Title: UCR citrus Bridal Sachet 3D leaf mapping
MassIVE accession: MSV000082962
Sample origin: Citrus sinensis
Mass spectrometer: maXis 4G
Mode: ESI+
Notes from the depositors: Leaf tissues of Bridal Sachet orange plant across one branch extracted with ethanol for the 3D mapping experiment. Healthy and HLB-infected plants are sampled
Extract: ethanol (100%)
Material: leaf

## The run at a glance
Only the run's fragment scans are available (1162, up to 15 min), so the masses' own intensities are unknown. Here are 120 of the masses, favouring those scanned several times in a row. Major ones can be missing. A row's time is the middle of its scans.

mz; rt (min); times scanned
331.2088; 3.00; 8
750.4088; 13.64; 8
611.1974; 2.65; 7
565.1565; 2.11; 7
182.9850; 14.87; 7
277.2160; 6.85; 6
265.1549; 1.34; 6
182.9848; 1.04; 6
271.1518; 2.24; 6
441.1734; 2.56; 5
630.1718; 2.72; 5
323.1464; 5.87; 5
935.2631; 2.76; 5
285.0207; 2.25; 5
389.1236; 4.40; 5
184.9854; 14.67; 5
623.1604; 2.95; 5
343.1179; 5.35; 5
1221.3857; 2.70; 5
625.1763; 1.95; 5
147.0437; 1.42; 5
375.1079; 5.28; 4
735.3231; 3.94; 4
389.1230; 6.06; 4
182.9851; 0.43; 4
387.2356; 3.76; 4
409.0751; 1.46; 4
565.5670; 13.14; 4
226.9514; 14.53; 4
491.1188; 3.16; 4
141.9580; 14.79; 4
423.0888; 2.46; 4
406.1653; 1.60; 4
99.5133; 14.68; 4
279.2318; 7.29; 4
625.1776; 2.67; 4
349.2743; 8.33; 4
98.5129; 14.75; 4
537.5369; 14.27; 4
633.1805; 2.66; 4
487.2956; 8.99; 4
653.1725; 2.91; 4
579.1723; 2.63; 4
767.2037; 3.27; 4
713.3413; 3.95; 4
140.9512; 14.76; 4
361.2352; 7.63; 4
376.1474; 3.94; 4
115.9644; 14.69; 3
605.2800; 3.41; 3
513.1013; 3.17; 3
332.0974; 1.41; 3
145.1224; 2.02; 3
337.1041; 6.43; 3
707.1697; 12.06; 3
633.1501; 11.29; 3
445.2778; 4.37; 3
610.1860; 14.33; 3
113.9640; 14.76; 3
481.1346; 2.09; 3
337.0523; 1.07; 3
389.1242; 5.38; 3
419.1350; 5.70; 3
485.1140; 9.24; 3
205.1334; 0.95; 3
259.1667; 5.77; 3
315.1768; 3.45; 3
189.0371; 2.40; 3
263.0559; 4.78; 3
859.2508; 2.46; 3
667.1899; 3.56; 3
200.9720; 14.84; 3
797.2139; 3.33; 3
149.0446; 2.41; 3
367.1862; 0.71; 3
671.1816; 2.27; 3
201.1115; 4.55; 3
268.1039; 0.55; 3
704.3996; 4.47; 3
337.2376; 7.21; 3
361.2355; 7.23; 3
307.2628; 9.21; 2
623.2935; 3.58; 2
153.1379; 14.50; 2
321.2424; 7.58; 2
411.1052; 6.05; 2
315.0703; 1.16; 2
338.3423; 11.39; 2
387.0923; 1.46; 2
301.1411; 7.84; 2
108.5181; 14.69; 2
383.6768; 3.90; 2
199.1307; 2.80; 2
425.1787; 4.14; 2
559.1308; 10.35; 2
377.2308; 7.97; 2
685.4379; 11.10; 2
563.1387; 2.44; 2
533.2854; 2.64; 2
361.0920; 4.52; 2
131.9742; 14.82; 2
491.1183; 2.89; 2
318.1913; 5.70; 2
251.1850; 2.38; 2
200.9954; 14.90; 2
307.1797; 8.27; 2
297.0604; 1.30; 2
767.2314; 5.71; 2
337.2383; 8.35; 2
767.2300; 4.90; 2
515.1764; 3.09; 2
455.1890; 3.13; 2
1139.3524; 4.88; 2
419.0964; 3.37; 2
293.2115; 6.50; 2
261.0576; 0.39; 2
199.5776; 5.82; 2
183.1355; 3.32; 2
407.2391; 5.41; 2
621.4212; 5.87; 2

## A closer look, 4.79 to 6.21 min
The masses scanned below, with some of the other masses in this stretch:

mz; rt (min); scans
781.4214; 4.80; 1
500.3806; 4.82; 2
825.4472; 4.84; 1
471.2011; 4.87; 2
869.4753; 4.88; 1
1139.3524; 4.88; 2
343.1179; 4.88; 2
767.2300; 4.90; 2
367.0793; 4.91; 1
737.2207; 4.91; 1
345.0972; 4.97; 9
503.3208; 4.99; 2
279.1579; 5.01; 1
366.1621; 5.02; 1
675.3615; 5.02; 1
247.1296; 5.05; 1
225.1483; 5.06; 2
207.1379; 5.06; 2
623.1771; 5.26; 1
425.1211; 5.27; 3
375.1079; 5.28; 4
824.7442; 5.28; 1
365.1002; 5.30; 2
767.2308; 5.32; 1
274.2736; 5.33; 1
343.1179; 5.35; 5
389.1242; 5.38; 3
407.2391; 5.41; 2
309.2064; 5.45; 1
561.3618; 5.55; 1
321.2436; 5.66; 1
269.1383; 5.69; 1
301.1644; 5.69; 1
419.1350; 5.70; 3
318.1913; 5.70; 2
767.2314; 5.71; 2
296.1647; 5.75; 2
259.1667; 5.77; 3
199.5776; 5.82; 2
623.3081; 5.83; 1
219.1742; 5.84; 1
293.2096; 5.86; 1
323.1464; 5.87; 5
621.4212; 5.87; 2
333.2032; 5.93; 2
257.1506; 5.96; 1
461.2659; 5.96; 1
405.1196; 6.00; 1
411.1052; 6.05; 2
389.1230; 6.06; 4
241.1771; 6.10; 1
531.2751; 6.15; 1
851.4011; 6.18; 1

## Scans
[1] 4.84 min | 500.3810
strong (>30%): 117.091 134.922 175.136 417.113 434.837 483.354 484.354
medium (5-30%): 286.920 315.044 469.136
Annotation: Ion formula C24H54NO9+; adduct and structure open. This scan alone may not settle the call.

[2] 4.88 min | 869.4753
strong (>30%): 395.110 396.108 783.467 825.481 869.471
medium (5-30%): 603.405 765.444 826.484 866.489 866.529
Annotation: Mass differences fit CO2 to 825.481, C3H2O3 to 783.467. Formula: undetermined. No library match.

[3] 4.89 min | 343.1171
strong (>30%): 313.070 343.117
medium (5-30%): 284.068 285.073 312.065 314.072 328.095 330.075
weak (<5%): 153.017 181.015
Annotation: Likely 6-Demethoxytangeretin, COc1ccc(-c2cc(=O)c3c(OC)cc(OC)c(OC)c3o2)cc1 or a close isomer (C19H18O6, [M+H]+).
Assigned peaks:
  153.017: C7H5O4+
  285.073: C16H13O5+ (loss of C3H6O)
  313.070: C17H13O6+ (loss of C2H6)
  343.117: precursor
Ranked candidates for C19H18O6 [M+H]+:
  23% 6-Demethoxytangeretin, COc1ccc(-c2cc(=O)c3c(OC)cc(OC)c(OC)c3o2)cc1
  11% Scutellarein tetramethyl ether, COc1ccc(-c2cc(=O)c3c(OC)c(OC)c(OC)cc3o2)cc1
  4% COc1ccc(-c2coc3c(OC)c(OC)cc(OC)c3c2=O)cc1
  62% not listed

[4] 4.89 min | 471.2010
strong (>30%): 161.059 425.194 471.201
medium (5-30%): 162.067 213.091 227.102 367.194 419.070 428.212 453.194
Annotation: Tentatively Limonin, CC1(C)OC2CC(=O)OCC23C1CC(=O)C1(C)C3CCC2(C)C(c3ccoc3)OC(=O)C3OC321 (C26H30O8, [M+H]+).

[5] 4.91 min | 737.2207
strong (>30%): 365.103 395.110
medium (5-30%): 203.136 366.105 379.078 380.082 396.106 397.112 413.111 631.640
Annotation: Best ion formula, uncertain: C32H42NaO18+. This scan alone may not settle the call.
Assigned peaks:
  413.111: C11H25O16+

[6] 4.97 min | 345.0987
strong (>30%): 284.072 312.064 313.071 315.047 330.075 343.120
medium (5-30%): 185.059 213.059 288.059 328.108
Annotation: C18H17O7+; most likely C18H16O7 as [M+H]+. No structure assigned.

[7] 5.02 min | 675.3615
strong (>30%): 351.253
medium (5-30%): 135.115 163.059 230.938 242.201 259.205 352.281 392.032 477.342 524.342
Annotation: Best ion formula, uncertain: C33H55O14+. This scan alone may not settle the call.
Assigned peaks:
  135.115: C10H15+
  163.059: C6H11O5+
  259.205: C18H27O+
  351.253: C21H35O4+
  477.342: C25H49O8+

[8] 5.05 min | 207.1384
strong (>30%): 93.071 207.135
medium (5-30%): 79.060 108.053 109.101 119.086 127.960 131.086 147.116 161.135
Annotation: Ion formula C13H19O2+; adduct and structure open.

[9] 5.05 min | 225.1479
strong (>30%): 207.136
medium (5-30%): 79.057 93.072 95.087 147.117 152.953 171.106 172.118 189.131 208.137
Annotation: C13H21O3+; most likely C13H20O3 as [M+H]+. No structure assigned.
Assigned peaks:
  95.087: C7H11+
  147.117: C11H15+ (loss of C2H6O3)
  207.136: C13H19O2+ (loss of H2O)

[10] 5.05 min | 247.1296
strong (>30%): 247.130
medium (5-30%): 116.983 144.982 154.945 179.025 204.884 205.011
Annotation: Appears at about the same time as scan 9, and together they fit one molecule, C13H20O3, as [M+H]+ there and [M+Na]+ here. So this ion is probably C13H20NaO3+.

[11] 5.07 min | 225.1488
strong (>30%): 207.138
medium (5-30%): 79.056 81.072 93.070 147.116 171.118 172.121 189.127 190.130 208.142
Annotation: C13H21O3+; most likely C13H20O3 as [M+H]+. No structure assigned.
Assigned peaks:
  93.070: C7H9+
  147.116: C11H15+ (loss of C2H6O3)
  171.118: C13H15+ (loss of 3 H2O)
  189.127: C13H17O+ (loss of 2 H2O)
  207.138: C13H19O2+ (loss of H2O)

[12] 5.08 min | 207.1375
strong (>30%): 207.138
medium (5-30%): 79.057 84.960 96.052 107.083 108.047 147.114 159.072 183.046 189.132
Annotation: Ion formula C13H19O2+; adduct and structure open. This scan alone may not settle the call. Much of the strong signal is not assigned to this ion.

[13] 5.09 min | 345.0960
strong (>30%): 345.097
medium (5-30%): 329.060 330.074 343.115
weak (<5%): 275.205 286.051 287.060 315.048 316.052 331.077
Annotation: C18H17O7+; most likely C18H16O7 as [M+H]+. No structure assigned.

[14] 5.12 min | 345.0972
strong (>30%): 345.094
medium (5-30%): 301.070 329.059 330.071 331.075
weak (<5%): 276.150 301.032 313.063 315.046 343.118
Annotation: C18H17O7+; most likely C18H16O7 as [M+H]+. No structure assigned.

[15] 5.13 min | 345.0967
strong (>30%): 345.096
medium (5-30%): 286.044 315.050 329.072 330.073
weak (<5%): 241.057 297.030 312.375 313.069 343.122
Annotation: C18H17O7+; most likely C18H16O7 as [M+H]+. No structure assigned.

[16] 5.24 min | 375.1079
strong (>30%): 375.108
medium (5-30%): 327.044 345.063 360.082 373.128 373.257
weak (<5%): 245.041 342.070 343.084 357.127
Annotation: C19H19O8+; most likely C19H18O8 as [M+H]+. No structure assigned.

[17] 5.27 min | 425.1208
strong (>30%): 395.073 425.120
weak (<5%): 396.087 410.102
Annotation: C21H22NaO8+; most likely C21H22O8 as [M+Na]+. No structure assigned. This scan alone may not settle the call.
Assigned peaks:
  395.073: C19H16NaO8+ (loss of C2H6)
  425.120: precursor

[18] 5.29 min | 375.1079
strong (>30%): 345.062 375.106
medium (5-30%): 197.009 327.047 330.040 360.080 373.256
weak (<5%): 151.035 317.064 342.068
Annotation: C19H19O8+; most likely C19H18O8 as [M+H]+. No structure assigned. Class: Flavonoids.
Assigned peaks:
  197.009: C8H5O6+
  317.064: C16H13O7+ (loss of C3H6O)
  327.047: C17H11O7+
  345.062: C17H13O8+ (loss of C2H6)
  375.106: precursor
Ranked candidates for C19H18O8 [M+H]+:
  11% COc1ccc(O)cc1-c1cc(=O)c2c(O)c(OC)c(OC)c(OC)c2o1
  9% Gardenin D, COc1ccc(-c2cc(=O)c3c(O)c(OC)c(OC)c(OC)c3o2)cc1O
  6% 8-Methoxycirsilineol, COc1cc(-c2cc(=O)c3c(O)c(OC)c(OC)c(OC)c3o2)ccc1O
  74% not listed

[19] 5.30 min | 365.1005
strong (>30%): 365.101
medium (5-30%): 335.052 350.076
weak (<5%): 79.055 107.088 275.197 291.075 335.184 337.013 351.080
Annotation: C19H18NaO6+; most likely C19H18O6 as [M+Na]+. No structure assigned. This scan alone may not settle the call.
Assigned peaks:
  79.055: C6H7+
  335.052: C17H12NaO6+ (loss of C2H6)
  365.101: precursor

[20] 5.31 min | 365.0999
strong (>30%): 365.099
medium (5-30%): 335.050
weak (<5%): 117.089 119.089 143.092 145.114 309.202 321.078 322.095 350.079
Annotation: Best ion formula, uncertain: C19H18NaO6+.

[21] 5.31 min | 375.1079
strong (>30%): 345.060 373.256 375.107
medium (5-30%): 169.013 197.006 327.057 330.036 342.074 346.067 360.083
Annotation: Ion formula C19H19O8+; adduct and structure open.

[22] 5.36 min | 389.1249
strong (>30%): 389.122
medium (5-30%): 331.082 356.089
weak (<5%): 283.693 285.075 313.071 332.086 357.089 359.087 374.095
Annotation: Tentatively Artemetin, COc1ccc(-c2oc3cc(OC)c(OC)c(O)c3c(=O)c2OC)cc1OC or a related isomer (C20H20O8, [M+H]+). This scan alone may not settle the call.
Assigned peaks:
  285.075: C16H13O5+
  313.071: C17H13O6+ (loss of C3H8O2)
  331.082: C17H15O7+ (loss of C3H6O)
  389.122: precursor
Ranked candidates for C20H20O8 [M+H]+:
  23% Artemetin, COc1ccc(-c2oc3cc(OC)c(OC)c(O)c3c(=O)c2OC)cc1OC
  6% COc1cc(OC)cc(-c2oc3cc(OC)c(O)c(OC)c3c(=O)c2OC)c1
  5% 8-C-Methylquercetagetin 3,6,7,4'-tetramethyl ether, COc1ccc(-c2oc3c(C)c(OC)c(OC)c(O)c3c(=O)c2OC)cc1O
  4% 4'-Hydroxy-3,5,6,7,3'-pentamethoxyflavone, COc1cc(-c2oc3cc(OC)c(OC)c(OC)c3c(=O)c2OC)ccc1O
  62% not listed

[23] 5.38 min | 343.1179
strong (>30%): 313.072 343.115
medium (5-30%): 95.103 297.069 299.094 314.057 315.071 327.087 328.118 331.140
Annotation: Comes out with scan 19, and the two masses fit one molecule, C19H18O6, as [M+Na]+ there and [M+H]+ here. So this ion is probably C19H19O6+.

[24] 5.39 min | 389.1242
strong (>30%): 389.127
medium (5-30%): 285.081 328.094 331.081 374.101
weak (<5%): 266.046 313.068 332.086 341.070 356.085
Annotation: Formula: undetermined. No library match.

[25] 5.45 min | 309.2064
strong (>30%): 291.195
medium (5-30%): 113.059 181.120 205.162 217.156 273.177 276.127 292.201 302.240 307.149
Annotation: Best ion formula, uncertain: C18H29O4+.
Assigned peaks:
  113.059: C6H9O2+
  181.120: C11H17O2+
  291.195: C18H27O3+ (loss of H2O)

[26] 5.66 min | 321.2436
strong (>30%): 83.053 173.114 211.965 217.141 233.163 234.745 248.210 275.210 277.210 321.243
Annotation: Best ion formula, uncertain: C20H33O3+. This scan alone may not settle the call. Much of the strong signal is not assigned to this ion.

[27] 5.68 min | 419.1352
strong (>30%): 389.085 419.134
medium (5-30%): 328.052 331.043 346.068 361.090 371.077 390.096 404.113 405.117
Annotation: Tentatively 7-Hydroxy-3,3',4',5,6,8-hexamethoxyflavone, COc1ccc(-c2oc3c(OC)c(O)c(OC)c(OC)c3c(=O)c2OC)cc1OC or a related isomer (C21H22O9, [M+H]+).
Assigned peaks:
  331.043: C16H11O8+ (loss of C5H12O)
  361.090: C18H17O8+ (loss of C3H6O)
  371.077: C19H15O8+
  389.085: C19H17O9+ (loss of C2H6)
  419.134: precursor

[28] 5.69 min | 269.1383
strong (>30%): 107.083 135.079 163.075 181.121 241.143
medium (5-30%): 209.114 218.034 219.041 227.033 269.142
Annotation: C14H21O5+; most likely C14H20O5 as [M+H]+. No structure assigned. This scan alone may not settle the call.
Assigned peaks:
  135.079: C9H11O+
  163.075: C10H11O2+
  181.121: C11H17O2+ (loss of C3H4O3)
  241.143: C13H21O4+ (loss of CO)

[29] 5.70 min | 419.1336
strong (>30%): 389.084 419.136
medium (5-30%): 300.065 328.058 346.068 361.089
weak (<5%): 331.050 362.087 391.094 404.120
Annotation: C21H23O9+; most likely C21H22O9 as [M+H]+. No structure assigned.
Assigned peaks:
  361.089: C18H17O8+ (loss of C3H6O)
  389.084: C19H17O9+ (loss of C2H6)
  419.136: precursor

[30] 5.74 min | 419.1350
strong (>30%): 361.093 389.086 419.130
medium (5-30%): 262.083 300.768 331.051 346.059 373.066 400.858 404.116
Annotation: C21H23O9+; most likely C21H22O9 as [M+H]+. No structure assigned. This scan alone may not settle the call.
Assigned peaks:
  361.093: C18H17O8+ (loss of C3H6O)
  389.086: C19H17O9+ (loss of C2H6)
  419.130: precursor

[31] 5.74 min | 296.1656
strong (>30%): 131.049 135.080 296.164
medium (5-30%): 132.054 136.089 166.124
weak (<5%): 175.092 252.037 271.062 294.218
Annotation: Best ion formula, uncertain: C19H22NO2+.
Assigned peaks:
  131.049: C9H7O+
  135.080: C9H11O+
  166.124: C10H16NO+
  296.164: precursor
Ranked candidates for C19H21NO2 [M+H]+:
  48% Herclavine, COc1ccc(CCN(C)C(=O)C=Cc2ccccc2)cc1
  52% not listed

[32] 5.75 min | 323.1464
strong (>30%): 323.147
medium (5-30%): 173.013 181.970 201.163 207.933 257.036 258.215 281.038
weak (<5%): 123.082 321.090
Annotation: Ion formula C15H24NaO6+; adduct and structure open. This ion alone may not settle the call.

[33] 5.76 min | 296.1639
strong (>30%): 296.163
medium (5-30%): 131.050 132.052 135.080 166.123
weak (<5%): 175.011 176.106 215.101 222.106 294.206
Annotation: C19H22NO2+; most likely C19H21NO2 as [M+H]+. No structure assigned.

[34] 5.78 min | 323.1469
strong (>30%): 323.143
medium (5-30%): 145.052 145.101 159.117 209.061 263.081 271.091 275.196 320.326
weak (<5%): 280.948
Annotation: Ion formula C15H24NaO6+; adduct and structure open. This ion alone may not settle the call.

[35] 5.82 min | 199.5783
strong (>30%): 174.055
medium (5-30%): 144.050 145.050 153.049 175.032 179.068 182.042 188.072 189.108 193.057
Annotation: Formula: undetermined. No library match.

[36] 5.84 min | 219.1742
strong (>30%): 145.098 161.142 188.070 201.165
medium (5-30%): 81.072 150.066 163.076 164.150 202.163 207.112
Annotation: Mass differences fit H2O to 201.165. Formula: undetermined. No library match.

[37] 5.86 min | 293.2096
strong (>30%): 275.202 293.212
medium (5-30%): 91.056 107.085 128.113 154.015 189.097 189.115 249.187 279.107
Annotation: Best ion formula, uncertain: C18H29O3+. Much of the strong signal is not assigned to this ion.

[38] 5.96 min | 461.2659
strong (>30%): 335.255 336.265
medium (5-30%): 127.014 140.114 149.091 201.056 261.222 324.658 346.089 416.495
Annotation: Best ion formula, uncertain: C23H42O7P+.
Assigned peaks:
  127.014: C2H8O4P+
  201.056: C12H9O3+
  261.222: C18H29O+
  335.255: C21H35O3+

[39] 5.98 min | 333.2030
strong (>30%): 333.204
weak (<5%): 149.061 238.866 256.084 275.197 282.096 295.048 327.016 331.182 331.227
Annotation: Best ion formula, uncertain: C20H29O4+. This scan alone may not settle the call.

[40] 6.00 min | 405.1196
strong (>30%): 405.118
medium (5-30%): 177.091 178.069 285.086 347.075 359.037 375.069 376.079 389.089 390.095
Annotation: Ion formula C20H21O9+; adduct and structure open. This scan alone may not settle the call.

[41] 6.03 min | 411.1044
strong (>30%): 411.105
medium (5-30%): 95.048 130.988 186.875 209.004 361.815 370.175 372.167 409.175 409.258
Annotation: Best ion formula, uncertain: C20H20NaO8+.

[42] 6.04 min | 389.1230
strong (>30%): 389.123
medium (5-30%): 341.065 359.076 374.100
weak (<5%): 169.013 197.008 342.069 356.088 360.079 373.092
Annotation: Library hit: 5-Demethylnobiletin; C20H20O8; [M+H]+; COc1ccc(-c2cc(=O)c3c(O)c(OC)c(OC)c(OC)c3o2)cc1OC.
Assigned peaks:
  169.013: C7H5O5+
  197.008: C8H5O6+
  341.065: C18H13O7+
  359.076: C18H15O8+ (loss of C2H6)
  373.092: C19H17O8+ (loss of CH4)
  389.123: precursor

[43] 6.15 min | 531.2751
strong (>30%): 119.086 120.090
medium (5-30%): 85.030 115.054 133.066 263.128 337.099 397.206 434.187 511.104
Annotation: Formula: undetermined. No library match.

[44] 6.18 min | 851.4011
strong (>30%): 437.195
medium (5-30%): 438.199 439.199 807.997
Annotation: Best ion formula, uncertain: C48H60NaO12+.

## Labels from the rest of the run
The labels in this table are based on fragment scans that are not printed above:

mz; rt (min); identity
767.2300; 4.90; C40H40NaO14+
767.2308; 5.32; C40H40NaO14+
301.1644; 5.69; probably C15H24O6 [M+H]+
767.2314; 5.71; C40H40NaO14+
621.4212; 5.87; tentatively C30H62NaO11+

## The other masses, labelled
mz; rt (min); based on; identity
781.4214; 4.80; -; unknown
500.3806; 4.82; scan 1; probably C24H54NO9+
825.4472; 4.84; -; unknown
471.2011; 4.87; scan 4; tentatively Limonin, C26H30O8 [M+H]+
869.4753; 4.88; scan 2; unknown
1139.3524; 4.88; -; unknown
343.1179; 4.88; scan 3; likely 6-Demethoxytangeretin or an isomer, C19H18O6 [M+H]+
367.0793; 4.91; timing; probably [M+Na]+ of the molecule that gives 345.0972 (C18H16O7)
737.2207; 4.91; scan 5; tentatively C32H42NaO18+
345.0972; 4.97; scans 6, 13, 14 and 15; probably C18H16O7 [M+H]+
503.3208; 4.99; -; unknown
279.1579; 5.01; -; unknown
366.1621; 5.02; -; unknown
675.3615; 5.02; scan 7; tentatively C33H55O14+
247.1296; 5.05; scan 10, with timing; probably [M+Na]+ of the molecule that gives 225.1483 (C13H20O3)
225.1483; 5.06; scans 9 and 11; probably C13H20O3 [M+H]+
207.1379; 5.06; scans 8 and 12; probably C13H19O2+
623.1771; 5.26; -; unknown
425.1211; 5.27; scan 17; probably C21H22O8 [M+Na]+
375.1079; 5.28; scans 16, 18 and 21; probably C19H18O8 [M+H]+
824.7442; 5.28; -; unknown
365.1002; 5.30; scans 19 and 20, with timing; probably [M+Na]+ of the molecule that gives 343.1179 (C19H18O6)
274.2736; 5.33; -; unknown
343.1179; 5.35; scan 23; probably C19H18O6 [M+H]+
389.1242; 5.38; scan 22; tentatively Artemetin or an isomer, C20H20O8 [M+H]+
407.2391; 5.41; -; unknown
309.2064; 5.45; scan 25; tentatively C18H29O4+
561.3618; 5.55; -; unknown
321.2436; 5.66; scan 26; tentatively C20H33O3+ (the spectrum may be mixed)
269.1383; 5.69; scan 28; probably C14H20O5 [M+H]+
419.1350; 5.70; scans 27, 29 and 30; tentatively 7-Hydroxy-3,3',4',5,6,8-hexamethoxyflavone or an isomer, C21H22O9 [M+H]+
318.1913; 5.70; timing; probably [M+NH4]+ of the molecule that gives 301.1644 (C15H24O6)
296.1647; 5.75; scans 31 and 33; probably C19H21NO2 [M+H]+
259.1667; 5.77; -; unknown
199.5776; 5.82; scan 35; unknown
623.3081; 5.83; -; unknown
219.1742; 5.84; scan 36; unknown
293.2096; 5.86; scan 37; tentatively C18H29O3+ (the spectrum may be mixed)
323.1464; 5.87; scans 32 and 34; probably C15H24NaO6+
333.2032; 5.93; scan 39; tentatively C20H29O4+
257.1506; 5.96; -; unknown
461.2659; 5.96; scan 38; tentatively C23H42O7P+
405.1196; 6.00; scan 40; probably C20H21O9+
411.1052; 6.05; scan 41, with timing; probably [M+Na]+ of the molecule that gives 389.1230 (putatively 5-Demethylnobiletin)
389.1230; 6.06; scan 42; putatively 5-Demethylnobiletin, C20H20O8 [M+H]+
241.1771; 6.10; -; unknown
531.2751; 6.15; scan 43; unknown
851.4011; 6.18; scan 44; tentatively C48H60NaO12+

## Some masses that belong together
- At 4.97 min, 2 masses probably come from one molecule, C18H16O7: 345.0972 [M+H]+ and 367.0793 [M+Na]+.
- At 5.06 min, 2 masses probably come from one molecule, C13H20O3: 225.1483 [M+H]+ and 247.1296 [M+Na]+.
- At 5.35 min, 2 masses probably come from one molecule, C19H18O6: 343.1179 [M+H]+ and 365.1002 [M+Na]+.
- At 5.69 min, 2 masses probably come from one molecule, C15H24O6: 301.1644 [M+H]+ and 318.1913 [M+NH4]+.
- At 6.06 min, 2 masses probably come from one molecule, putatively 5-Demethylnobiletin (C20H20O8): 389.1230 [M+H]+ and 411.1052 [M+Na]+.